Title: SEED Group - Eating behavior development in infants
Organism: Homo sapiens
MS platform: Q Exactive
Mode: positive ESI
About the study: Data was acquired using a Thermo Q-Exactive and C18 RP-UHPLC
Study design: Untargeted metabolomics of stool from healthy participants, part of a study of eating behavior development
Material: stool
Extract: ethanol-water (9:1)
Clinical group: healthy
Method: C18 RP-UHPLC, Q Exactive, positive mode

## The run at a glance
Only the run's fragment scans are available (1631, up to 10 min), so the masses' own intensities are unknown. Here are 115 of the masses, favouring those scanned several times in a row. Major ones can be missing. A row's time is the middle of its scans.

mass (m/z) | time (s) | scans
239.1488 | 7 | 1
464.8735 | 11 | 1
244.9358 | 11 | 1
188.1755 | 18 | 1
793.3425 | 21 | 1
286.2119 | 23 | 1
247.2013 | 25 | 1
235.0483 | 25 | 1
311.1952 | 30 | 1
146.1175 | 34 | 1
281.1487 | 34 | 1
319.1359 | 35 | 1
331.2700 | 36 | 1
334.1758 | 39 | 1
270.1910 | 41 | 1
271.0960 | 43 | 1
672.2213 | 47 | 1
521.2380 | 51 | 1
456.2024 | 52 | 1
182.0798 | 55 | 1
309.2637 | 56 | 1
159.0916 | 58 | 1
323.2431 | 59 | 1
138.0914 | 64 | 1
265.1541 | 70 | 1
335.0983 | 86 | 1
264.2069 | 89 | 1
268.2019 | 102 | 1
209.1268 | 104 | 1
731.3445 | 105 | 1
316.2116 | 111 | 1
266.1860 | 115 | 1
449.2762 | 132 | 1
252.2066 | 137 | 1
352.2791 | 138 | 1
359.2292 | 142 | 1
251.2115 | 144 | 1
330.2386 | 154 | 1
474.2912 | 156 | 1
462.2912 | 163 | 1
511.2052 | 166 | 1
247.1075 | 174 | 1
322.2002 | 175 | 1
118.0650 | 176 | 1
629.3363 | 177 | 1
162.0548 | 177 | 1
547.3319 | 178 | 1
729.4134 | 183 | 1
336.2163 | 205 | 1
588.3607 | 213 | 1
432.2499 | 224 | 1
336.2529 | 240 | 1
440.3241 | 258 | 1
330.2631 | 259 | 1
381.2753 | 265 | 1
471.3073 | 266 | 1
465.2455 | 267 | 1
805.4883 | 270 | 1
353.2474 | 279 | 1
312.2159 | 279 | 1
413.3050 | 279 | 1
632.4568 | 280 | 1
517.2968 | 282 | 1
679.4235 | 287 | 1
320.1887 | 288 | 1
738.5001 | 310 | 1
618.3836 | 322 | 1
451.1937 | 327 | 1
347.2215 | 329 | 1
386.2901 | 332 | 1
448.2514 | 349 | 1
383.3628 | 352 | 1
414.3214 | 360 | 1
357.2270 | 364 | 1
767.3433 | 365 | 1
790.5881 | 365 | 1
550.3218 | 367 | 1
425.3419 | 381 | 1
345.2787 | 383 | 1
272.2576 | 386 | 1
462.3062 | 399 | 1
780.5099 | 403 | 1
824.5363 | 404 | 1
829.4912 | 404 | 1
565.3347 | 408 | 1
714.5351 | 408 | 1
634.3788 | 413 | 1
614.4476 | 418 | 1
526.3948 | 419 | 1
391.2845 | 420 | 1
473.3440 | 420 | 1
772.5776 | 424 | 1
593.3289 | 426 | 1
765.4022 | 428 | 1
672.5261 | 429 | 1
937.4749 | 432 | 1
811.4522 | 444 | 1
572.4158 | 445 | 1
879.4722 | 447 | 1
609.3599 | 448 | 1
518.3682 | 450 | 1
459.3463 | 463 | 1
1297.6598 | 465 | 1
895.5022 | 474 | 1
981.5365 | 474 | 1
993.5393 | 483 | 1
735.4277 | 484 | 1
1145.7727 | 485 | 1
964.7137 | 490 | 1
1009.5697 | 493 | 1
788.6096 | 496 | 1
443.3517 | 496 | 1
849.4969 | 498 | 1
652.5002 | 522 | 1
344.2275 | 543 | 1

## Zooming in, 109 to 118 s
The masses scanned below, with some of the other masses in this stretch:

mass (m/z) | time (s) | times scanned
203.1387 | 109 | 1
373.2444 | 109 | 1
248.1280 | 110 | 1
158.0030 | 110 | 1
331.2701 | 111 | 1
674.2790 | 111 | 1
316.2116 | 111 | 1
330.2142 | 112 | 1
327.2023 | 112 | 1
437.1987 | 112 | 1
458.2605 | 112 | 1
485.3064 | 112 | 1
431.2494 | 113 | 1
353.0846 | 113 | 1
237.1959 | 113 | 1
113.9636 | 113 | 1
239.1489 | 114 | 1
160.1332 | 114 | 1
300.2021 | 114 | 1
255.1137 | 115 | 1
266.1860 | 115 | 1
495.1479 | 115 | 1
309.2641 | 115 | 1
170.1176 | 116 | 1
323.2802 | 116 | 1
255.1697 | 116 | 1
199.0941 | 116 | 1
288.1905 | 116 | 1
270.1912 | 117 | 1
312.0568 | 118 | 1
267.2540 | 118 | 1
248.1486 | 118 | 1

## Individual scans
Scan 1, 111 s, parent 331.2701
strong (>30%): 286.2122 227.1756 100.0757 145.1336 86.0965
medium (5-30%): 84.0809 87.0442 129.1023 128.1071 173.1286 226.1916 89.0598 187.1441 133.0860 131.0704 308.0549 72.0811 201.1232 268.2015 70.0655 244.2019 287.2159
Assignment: Ion C16H35N4O3+, likely [M+H]+ of C16H34N4O3; structure open.
Peak formulas, by exact mass: 70.0655 = C4H8N+; 72.0811 = C4H10N+; 84.0809 = C5H10N+; 86.0965 = C5H12N+; 87.0442 = C4H7O2+; 100.0757 = C5H10NO+; 128.1071 = C7H14NO+; 129.1023 = C6H13N2O+; 131.0704 = C6H11O3+; 145.1336 = C7H17N2O+; 173.1286 = C8H17N2O2+; 187.1441 = C9H19N2O2+; 201.1232 = C9H17N2O3+; 226.1916 = C12H24N3O+; 227.1756 = C12H23N2O2+; 244.2019 = C12H26N3O2+ (C4H9NO lost); 268.2015 = C14H26N3O2+; 286.2122 = C14H28N3O3+ (C2H7N lost)

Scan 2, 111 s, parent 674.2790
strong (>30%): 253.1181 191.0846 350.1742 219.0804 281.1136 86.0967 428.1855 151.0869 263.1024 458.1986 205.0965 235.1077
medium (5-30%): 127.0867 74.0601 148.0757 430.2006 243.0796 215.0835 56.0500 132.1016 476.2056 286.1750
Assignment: Mass differences fit C12H20O10 to 350.1742. Fragments with one fitting formula: 151.0869 C8H11N2O+, 127.0867 C6H11N2O+, 86.0967 C5H12N+, 74.0601 C3H8NO+, 56.0500 C3H6N+. No formula scored well. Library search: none.

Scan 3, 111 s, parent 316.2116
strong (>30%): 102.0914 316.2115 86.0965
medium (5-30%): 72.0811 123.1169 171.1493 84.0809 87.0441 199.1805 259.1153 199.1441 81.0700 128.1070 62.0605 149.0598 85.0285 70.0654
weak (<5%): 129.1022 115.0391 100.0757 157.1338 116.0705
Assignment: Ion C16H30NO5+, likely [M+H]+ of C16H29NO5; structure open. Class: Fatty Acyls.
Ranked candidates for C16H29NO5 [M+H]+: 0.10 COC(=O)CCC(=O)OCCN1C(C)(C)CC(O)CC1(C)C; 0.04 CC1(C)CC(OC(=O)CCCC(=O)O)CC(C)(C)N1CCO (in silico); 0.04 COC(=O)CCC(=O)OC1CC(C)(C)N(CCO)C(C)(C)C1 (in silico); 0.82 not listed
Peak formulas, by exact mass: 62.0605 = C2H8NO+; 70.0654 = C4H8N+; 72.0811 = C4H10N+; 81.0700 = C6H9+; 84.0809 = C5H10N+; 85.0285 = C4H5O2+; 86.0965 = C5H12N+; 87.0441 = C4H7O2+; 102.0914 = C5H12NO+; 123.1169 = C9H15+; 128.1070 = C7H14NO+; 149.0598 = C9H9O2+; 316.2115 = C16H30NO5+ (precursor)

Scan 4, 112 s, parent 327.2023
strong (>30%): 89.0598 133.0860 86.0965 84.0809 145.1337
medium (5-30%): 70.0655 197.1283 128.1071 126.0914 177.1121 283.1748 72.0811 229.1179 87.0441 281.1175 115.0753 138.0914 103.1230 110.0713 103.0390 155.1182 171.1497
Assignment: Best ion formula, uncertain: C15H27N4O4+.
Peak formulas, by exact mass: 70.0655 = C4H8N+; 72.0811 = C4H10N+; 84.0809 = C5H10N+; 86.0965 = C5H12N+; 87.0441 = C4H7O2+; 103.0390 = C4H7O3+; 103.1230 = C5H15N2+; 110.0713 = C5H8N3+; 115.0753 = C6H11O2+; 126.0914 = C7H12NO+; 128.1071 = C7H14NO+; 138.0914 = C8H12NO+; 145.1337 = C7H17N2O+; 155.1182 = C8H15N2O+; 171.1497 = C9H19N2O+; 197.1283 = C10H17N2O2+; 229.1179 = C10H17N2O4+ (C5H10N2 lost)

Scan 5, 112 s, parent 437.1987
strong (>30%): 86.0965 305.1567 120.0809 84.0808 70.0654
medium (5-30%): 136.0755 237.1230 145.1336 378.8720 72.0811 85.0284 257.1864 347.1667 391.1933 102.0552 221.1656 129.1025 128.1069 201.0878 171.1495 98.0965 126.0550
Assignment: Mass differences fit CH2O2 to 391.1933, C5H8O4 to 305.1567. Fragments with one fitting formula: 171.1495 C9H19N2O+, 145.1336 C7H17N2O+, 129.1025 C6H13N2O+, 126.0550 C6H8NO2+, 120.0809 C8H10N+, 102.0552 C4H8NO2+, 98.0965 C6H12N+, 86.0965 C5H12N+, 85.0284 C4H5O2+, 84.0808 C5H10N+, 72.0811 C4H10N+, 70.0654 C4H8N+. Ranked ion formulas (unconfirmed): C15H29N6O9+ 0.11. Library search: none.

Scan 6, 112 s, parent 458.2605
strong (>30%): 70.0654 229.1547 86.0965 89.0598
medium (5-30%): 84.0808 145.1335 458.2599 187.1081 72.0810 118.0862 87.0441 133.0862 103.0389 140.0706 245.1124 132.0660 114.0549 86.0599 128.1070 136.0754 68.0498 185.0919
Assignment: Ion C19H40NO11+, likely [M+H]+ of C19H39NO11; structure open. A better scan would help confirm this.
Peak formulas, by exact mass: 68.0498 = C4H6N+; 70.0654 = C4H8N+; 72.0810 = C4H10N+; 84.0808 = C5H10N+; 86.0599 = C4H8NO+; 86.0965 = C5H12N+; 87.0441 = C4H7O2+; 89.0598 = C4H9O2+; 103.0389 = C4H7O3+; 114.0549 = C5H8NO2+; 118.0862 = C5H12NO2+; 128.1070 = C7H14NO+; 132.0660 = C5H10NO3+; 136.0754 = C8H10NO+; 140.0706 = C7H10NO2+; 458.2599 = C19H40NO11+ (precursor)

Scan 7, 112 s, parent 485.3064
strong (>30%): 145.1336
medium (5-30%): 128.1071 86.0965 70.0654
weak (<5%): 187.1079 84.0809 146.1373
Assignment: Fragments with one fitting formula: 145.1336 C7H17N2O+, 128.1071 C7H14NO+, 86.0965 C5H12N+, 70.0654 C4H8N+. Ranked ion formulas (unconfirmed): C21H45N2O10+ 0.19. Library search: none.

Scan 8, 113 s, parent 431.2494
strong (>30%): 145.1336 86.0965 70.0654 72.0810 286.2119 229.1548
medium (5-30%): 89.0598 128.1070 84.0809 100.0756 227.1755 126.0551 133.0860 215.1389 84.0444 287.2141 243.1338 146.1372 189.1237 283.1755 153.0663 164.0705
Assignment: Best ion formula, uncertain: C19H35N4O7+. A better scan would help confirm this.
Peak formulas, by exact mass: 70.0654 = C4H8N+; 72.0810 = C4H10N+; 84.0444 = C4H6NO+; 84.0809 = C5H10N+; 86.0965 = C5H12N+; 89.0598 = C4H9O2+; 100.0756 = C5H10NO+; 126.0551 = C6H8NO2+; 128.1070 = C7H14NO+; 145.1336 = C7H17N2O+; 153.0663 = C7H9N2O2+; 164.0705 = C9H10NO2+; 189.1237 = C8H17N2O3+; 215.1389 = C10H19N2O3+; 227.1755 = C12H23N2O2+; 229.1548 = C11H21N2O3+; 243.1338 = C11H19N2O4+; 286.2119 = C14H28N3O3+

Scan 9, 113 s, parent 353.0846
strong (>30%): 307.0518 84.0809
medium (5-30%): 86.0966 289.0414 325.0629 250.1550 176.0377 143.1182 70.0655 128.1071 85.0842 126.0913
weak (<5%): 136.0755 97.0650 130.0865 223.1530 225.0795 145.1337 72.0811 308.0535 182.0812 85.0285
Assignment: Fragments with one fitting formula: 143.1182 C7H15N2O+, 128.1071 C7H14NO+, 86.0966 C5H12N+, 84.0809 C5H10N+, 70.0655 C4H8N+. No formula scored well. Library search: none.

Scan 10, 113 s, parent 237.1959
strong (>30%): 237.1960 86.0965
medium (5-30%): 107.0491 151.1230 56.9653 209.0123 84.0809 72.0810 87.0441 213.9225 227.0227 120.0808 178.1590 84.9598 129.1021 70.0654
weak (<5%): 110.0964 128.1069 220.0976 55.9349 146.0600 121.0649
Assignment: Best ion formula, uncertain: C14H25N2O+.
Peak formulas, by exact mass: 70.0654 = C4H8N+; 72.0810 = C4H10N+; 84.0809 = C5H10N+; 86.0965 = C5H12N+; 107.0491 = C7H7O+; 110.0964 = C7H12N+; 120.0808 = C8H10N+; 121.0649 = C8H9O+; 128.1069 = C7H14NO+; 129.1021 = C6H13N2O+; 151.1230 = C9H15N2+ (C5H10O lost); 178.1590 = C12H20N+ (C2H5NO lost); 237.1960 = C14H25N2O+ (precursor)

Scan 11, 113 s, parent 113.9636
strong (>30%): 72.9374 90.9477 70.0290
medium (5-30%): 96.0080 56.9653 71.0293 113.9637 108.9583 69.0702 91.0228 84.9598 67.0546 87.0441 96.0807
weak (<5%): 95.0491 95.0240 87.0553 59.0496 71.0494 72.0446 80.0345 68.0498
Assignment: Reads as iron adduct ion (FeC2H4NO+).

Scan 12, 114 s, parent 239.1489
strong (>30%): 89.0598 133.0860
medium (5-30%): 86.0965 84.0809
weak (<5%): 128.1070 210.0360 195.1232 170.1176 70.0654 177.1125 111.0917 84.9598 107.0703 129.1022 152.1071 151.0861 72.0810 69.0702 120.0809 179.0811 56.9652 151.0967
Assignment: Fragments with one fitting formula: 89.0598 C4H9O2+, 86.0965 C5H12N+, 84.0809 C5H10N+. No formula scored well. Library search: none.

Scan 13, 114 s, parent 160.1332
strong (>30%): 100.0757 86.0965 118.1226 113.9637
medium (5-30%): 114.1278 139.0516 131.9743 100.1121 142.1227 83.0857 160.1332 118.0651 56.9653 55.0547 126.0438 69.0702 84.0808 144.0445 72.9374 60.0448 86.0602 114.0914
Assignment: The ion is C8H18NO2+.
Peak formulas, by exact mass: 55.0547 = C4H7+; 60.0448 = C2H6NO+; 69.0702 = C5H9+ (C3H9NO2 lost); 83.0857 = C6H11+ (C2H7NO2 lost); 84.0808 = C5H10N+ (C3H8O2 lost); 86.0602 = C4H8NO+ (C4H10O lost); 86.0965 = C5H12N+ (C3H6O2 lost); 100.0757 = C5H10NO+ (C3H8O lost); 100.1121 = C6H14N+ (C2H4O2 lost); 114.0914 = C6H12NO+ (C2H6O lost); 114.1278 = C7H16N+ (CH2O2 lost); 118.1226 = C6H16NO+ (C2H2O lost); 142.1227 = C8H16NO+ (H2O lost); 160.1332 = C8H18NO2+ (precursor)

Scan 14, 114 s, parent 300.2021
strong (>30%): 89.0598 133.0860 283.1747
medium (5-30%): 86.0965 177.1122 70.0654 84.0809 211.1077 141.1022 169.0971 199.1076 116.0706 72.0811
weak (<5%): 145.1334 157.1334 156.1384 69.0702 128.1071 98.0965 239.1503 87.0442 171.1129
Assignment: [M+NH4]+ of C12H26O7; best candidate, uncertain: Hexaethylene glycol, OCCOCCOCCOCCOCCOCCO. Class: Organooxygen compounds.
Ranked candidates for C12H26O7 [M+NH4]+: 0.68 Hexaethylene glycol, OCCOCCOCCOCCOCCOCCO; 0.32 not listed
Peak formulas, by exact mass: 89.0598 = C4H9O2+; 283.1747 = C12H27O7+ (NH3 lost)

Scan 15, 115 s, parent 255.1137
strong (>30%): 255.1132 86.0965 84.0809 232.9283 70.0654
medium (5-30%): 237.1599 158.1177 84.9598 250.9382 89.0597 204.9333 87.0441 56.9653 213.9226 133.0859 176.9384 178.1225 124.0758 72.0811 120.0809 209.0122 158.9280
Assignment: Fragments with one fitting formula: 120.0809 C8H10N+, 89.0597 C4H9O2+, 87.0441 C4H7O2+, 86.0965 C5H12N+, 84.0809 C5H10N+, 72.0811 C4H10N+, 70.0654 C4H8N+. No formula scored well. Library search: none.

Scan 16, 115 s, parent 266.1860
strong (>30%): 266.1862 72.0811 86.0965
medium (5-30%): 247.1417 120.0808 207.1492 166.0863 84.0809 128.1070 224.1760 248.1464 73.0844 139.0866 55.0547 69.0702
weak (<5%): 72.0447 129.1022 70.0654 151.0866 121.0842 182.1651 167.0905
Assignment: Ion C14H24N3O2+, likely [M+NH4]+ of C14H20N2O2; structure open. A better scan would help confirm this.
Peak formulas, by exact mass: 55.0547 = C4H7+; 69.0702 = C5H9+; 70.0654 = C4H8N+; 72.0447 = C3H6NO+; 72.0811 = C4H10N+; 84.0809 = C5H10N+; 86.0965 = C5H12N+; 120.0808 = C8H10N+; 128.1070 = C7H14NO+; 129.1022 = C6H13N2O+; 139.0866 = C7H11N2O+; 151.0866 = C8H11N2O+; 166.0863 = C9H12NO2+; 207.1492 = C12H19N2O+ (C2H5NO lost); 224.1760 = C12H22N3O+ (C2H2O lost); 266.1862 = C14H24N3O2+ (precursor)

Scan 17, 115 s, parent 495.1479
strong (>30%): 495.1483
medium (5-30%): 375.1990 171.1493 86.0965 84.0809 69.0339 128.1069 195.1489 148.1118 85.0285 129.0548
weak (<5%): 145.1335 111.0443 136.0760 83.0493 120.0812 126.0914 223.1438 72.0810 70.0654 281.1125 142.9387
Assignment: Fragments with one fitting formula: 148.1118 C10H14N+, 136.0760 C8H10NO+, 129.0548 C6H9O3+, 126.0914 C7H12NO+, 120.0812 C8H10N+, 111.0443 C6H7O2+, 86.0965 C5H12N+, 85.0285 C4H5O2+, 84.0809 C5H10N+, 83.0493 C5H7O+, 72.0810 C4H10N+, 70.0654 C4H8N+, 69.0339 C4H5O+. No formula scored well. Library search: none.

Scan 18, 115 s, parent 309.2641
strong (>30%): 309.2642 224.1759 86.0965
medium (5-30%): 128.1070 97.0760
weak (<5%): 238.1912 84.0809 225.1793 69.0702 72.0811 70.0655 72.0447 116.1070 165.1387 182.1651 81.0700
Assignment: Fragments with one fitting formula: 97.0760 C5H9N2+, 86.0965 C5H12N+, 84.0809 C5H10N+. Ranked ion formulas (unconfirmed): C17H33N4O+ 0.28. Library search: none.

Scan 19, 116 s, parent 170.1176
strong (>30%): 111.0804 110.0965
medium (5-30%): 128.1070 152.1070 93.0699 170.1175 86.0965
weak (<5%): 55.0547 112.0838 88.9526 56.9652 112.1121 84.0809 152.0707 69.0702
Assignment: The ion is C9H16NO2+.
Peak formulas, by exact mass: 55.0547 = C4H7+; 86.0965 = C5H12N+ (C4H4O2 lost); 93.0699 = C7H9+ (C2H7NO2 lost); 110.0965 = C7H12N+ (C2H4O2 lost); 111.0804 = C7H11O+ (C2H5NO lost); 128.1070 = C7H14NO+ (C2H2O lost); 152.1070 = C9H14NO+ (H2O lost); 170.1175 = C9H16NO2+ (precursor)

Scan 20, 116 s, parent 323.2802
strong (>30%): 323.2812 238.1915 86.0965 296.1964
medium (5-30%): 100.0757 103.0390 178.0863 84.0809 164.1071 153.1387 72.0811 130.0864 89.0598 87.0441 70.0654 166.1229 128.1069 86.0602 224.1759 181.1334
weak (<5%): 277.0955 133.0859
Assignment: Fragments with one fitting formula: 166.1229 C10H16NO+, 164.1071 C10H14NO+, 153.1387 C9H17N2+, 103.0390 C4H7O3+, 89.0598 C4H9O2+, 87.0441 C4H7O2+, 86.0965 C5H12N+, 86.0602 C4H8NO+, 84.0809 C5H10N+, 72.0811 C4H10N+, 70.0654 C4H8N+. No formula scored well. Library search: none.

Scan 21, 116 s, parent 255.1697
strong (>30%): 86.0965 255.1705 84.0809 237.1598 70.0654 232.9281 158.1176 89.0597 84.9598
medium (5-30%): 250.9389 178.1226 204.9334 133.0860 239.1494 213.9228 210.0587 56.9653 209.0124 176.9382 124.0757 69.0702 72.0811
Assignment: Best ion formula, uncertain: C13H23N2O3+.
Peak formulas, by exact mass: 69.0702 = C5H9+; 70.0654 = C4H8N+; 72.0811 = C4H10N+; 84.0809 = C5H10N+; 86.0965 = C5H12N+; 124.0757 = C7H10NO+; 158.1176 = C8H16NO2+ (C5H7NO lost); 178.1226 = C11H16NO+ (C2H7NO2 lost); 237.1598 = C13H21N2O2+ (H2O lost); 255.1705 = C13H23N2O3+ (precursor)

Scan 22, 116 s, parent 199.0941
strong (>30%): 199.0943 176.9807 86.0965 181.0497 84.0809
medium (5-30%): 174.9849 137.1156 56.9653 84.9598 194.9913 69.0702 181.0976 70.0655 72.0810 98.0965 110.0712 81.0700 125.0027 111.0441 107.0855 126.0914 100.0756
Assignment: Fragments with one fitting formula: 110.0712 C5H8N3+, 70.0655 C4H8N+, 69.0702 C5H9+. No formula scored well. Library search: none.

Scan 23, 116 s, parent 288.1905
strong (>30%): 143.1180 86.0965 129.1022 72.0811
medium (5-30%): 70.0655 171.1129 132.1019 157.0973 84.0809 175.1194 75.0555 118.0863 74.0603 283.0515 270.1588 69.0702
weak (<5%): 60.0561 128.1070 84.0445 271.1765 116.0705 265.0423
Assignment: Ion C13H26N3O4+, likely [M+H]+ of C13H25N3O4; structure open.
Ranked candidates for C13H25N3O4 [M+H]+: 0.07 Gly-Ile-Val, CCC(C)C(NC(=O)CN)C(=O)NC(C(=O)O)C(C)C; 0.06 Gly-Val-Ile, CCC(C)C(NC(=O)C(NC(=O)CN)C(C)C)C(=O)O; 0.87 not listed
Peak formulas, by exact mass: 69.0702 = C5H9+; 70.0655 = C4H8N+; 72.0811 = C4H10N+; 74.0603 = C3H8NO+; 75.0555 = C2H7N2O+; 84.0445 = C4H6NO+; 84.0809 = C5H10N+; 86.0965 = C5H12N+; 116.0705 = C5H10NO2+; 118.0863 = C5H12NO2+; 128.1070 = C7H14NO+; 129.1022 = C6H13N2O+; 132.1019 = C6H14NO2+; 143.1180 = C7H15N2O+; 157.0973 = C7H13N2O2+; 171.1129 = C8H15N2O2+

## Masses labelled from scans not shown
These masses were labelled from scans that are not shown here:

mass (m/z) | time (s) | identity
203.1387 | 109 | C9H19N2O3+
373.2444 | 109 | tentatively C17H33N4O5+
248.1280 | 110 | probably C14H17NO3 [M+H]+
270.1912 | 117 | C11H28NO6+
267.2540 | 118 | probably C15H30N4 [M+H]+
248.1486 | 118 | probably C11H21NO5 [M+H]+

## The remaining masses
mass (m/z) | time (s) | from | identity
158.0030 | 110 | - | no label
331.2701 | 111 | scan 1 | probably C16H34N4O3 [M+H]+
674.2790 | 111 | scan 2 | no label
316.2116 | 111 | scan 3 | probably C16H29NO5 [M+H]+
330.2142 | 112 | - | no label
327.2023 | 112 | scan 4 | tentatively C15H27N4O4+
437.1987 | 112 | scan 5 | no label
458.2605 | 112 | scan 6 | probably C19H39NO11 [M+H]+
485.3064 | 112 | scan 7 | no label
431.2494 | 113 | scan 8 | tentatively C19H35N4O7+
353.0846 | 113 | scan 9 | no label
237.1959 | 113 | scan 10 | tentatively C14H25N2O+
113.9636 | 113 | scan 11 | probably an iron adduct ion
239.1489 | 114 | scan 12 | no label
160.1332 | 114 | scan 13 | C8H18NO2+
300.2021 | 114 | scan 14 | tentatively Hexaethylene glycol, C12H26O7 [M+NH4]+, usually a lab contaminant
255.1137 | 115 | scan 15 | no label
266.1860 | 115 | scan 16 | probably C14H20N2O2 [M+NH4]+
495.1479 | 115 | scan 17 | no label
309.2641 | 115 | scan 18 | no label
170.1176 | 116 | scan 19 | C9H16NO2+
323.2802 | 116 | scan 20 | no label
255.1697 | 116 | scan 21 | tentatively C13H23N2O3+
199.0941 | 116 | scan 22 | no label
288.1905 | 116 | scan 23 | probably C13H25N3O4 [M+H]+
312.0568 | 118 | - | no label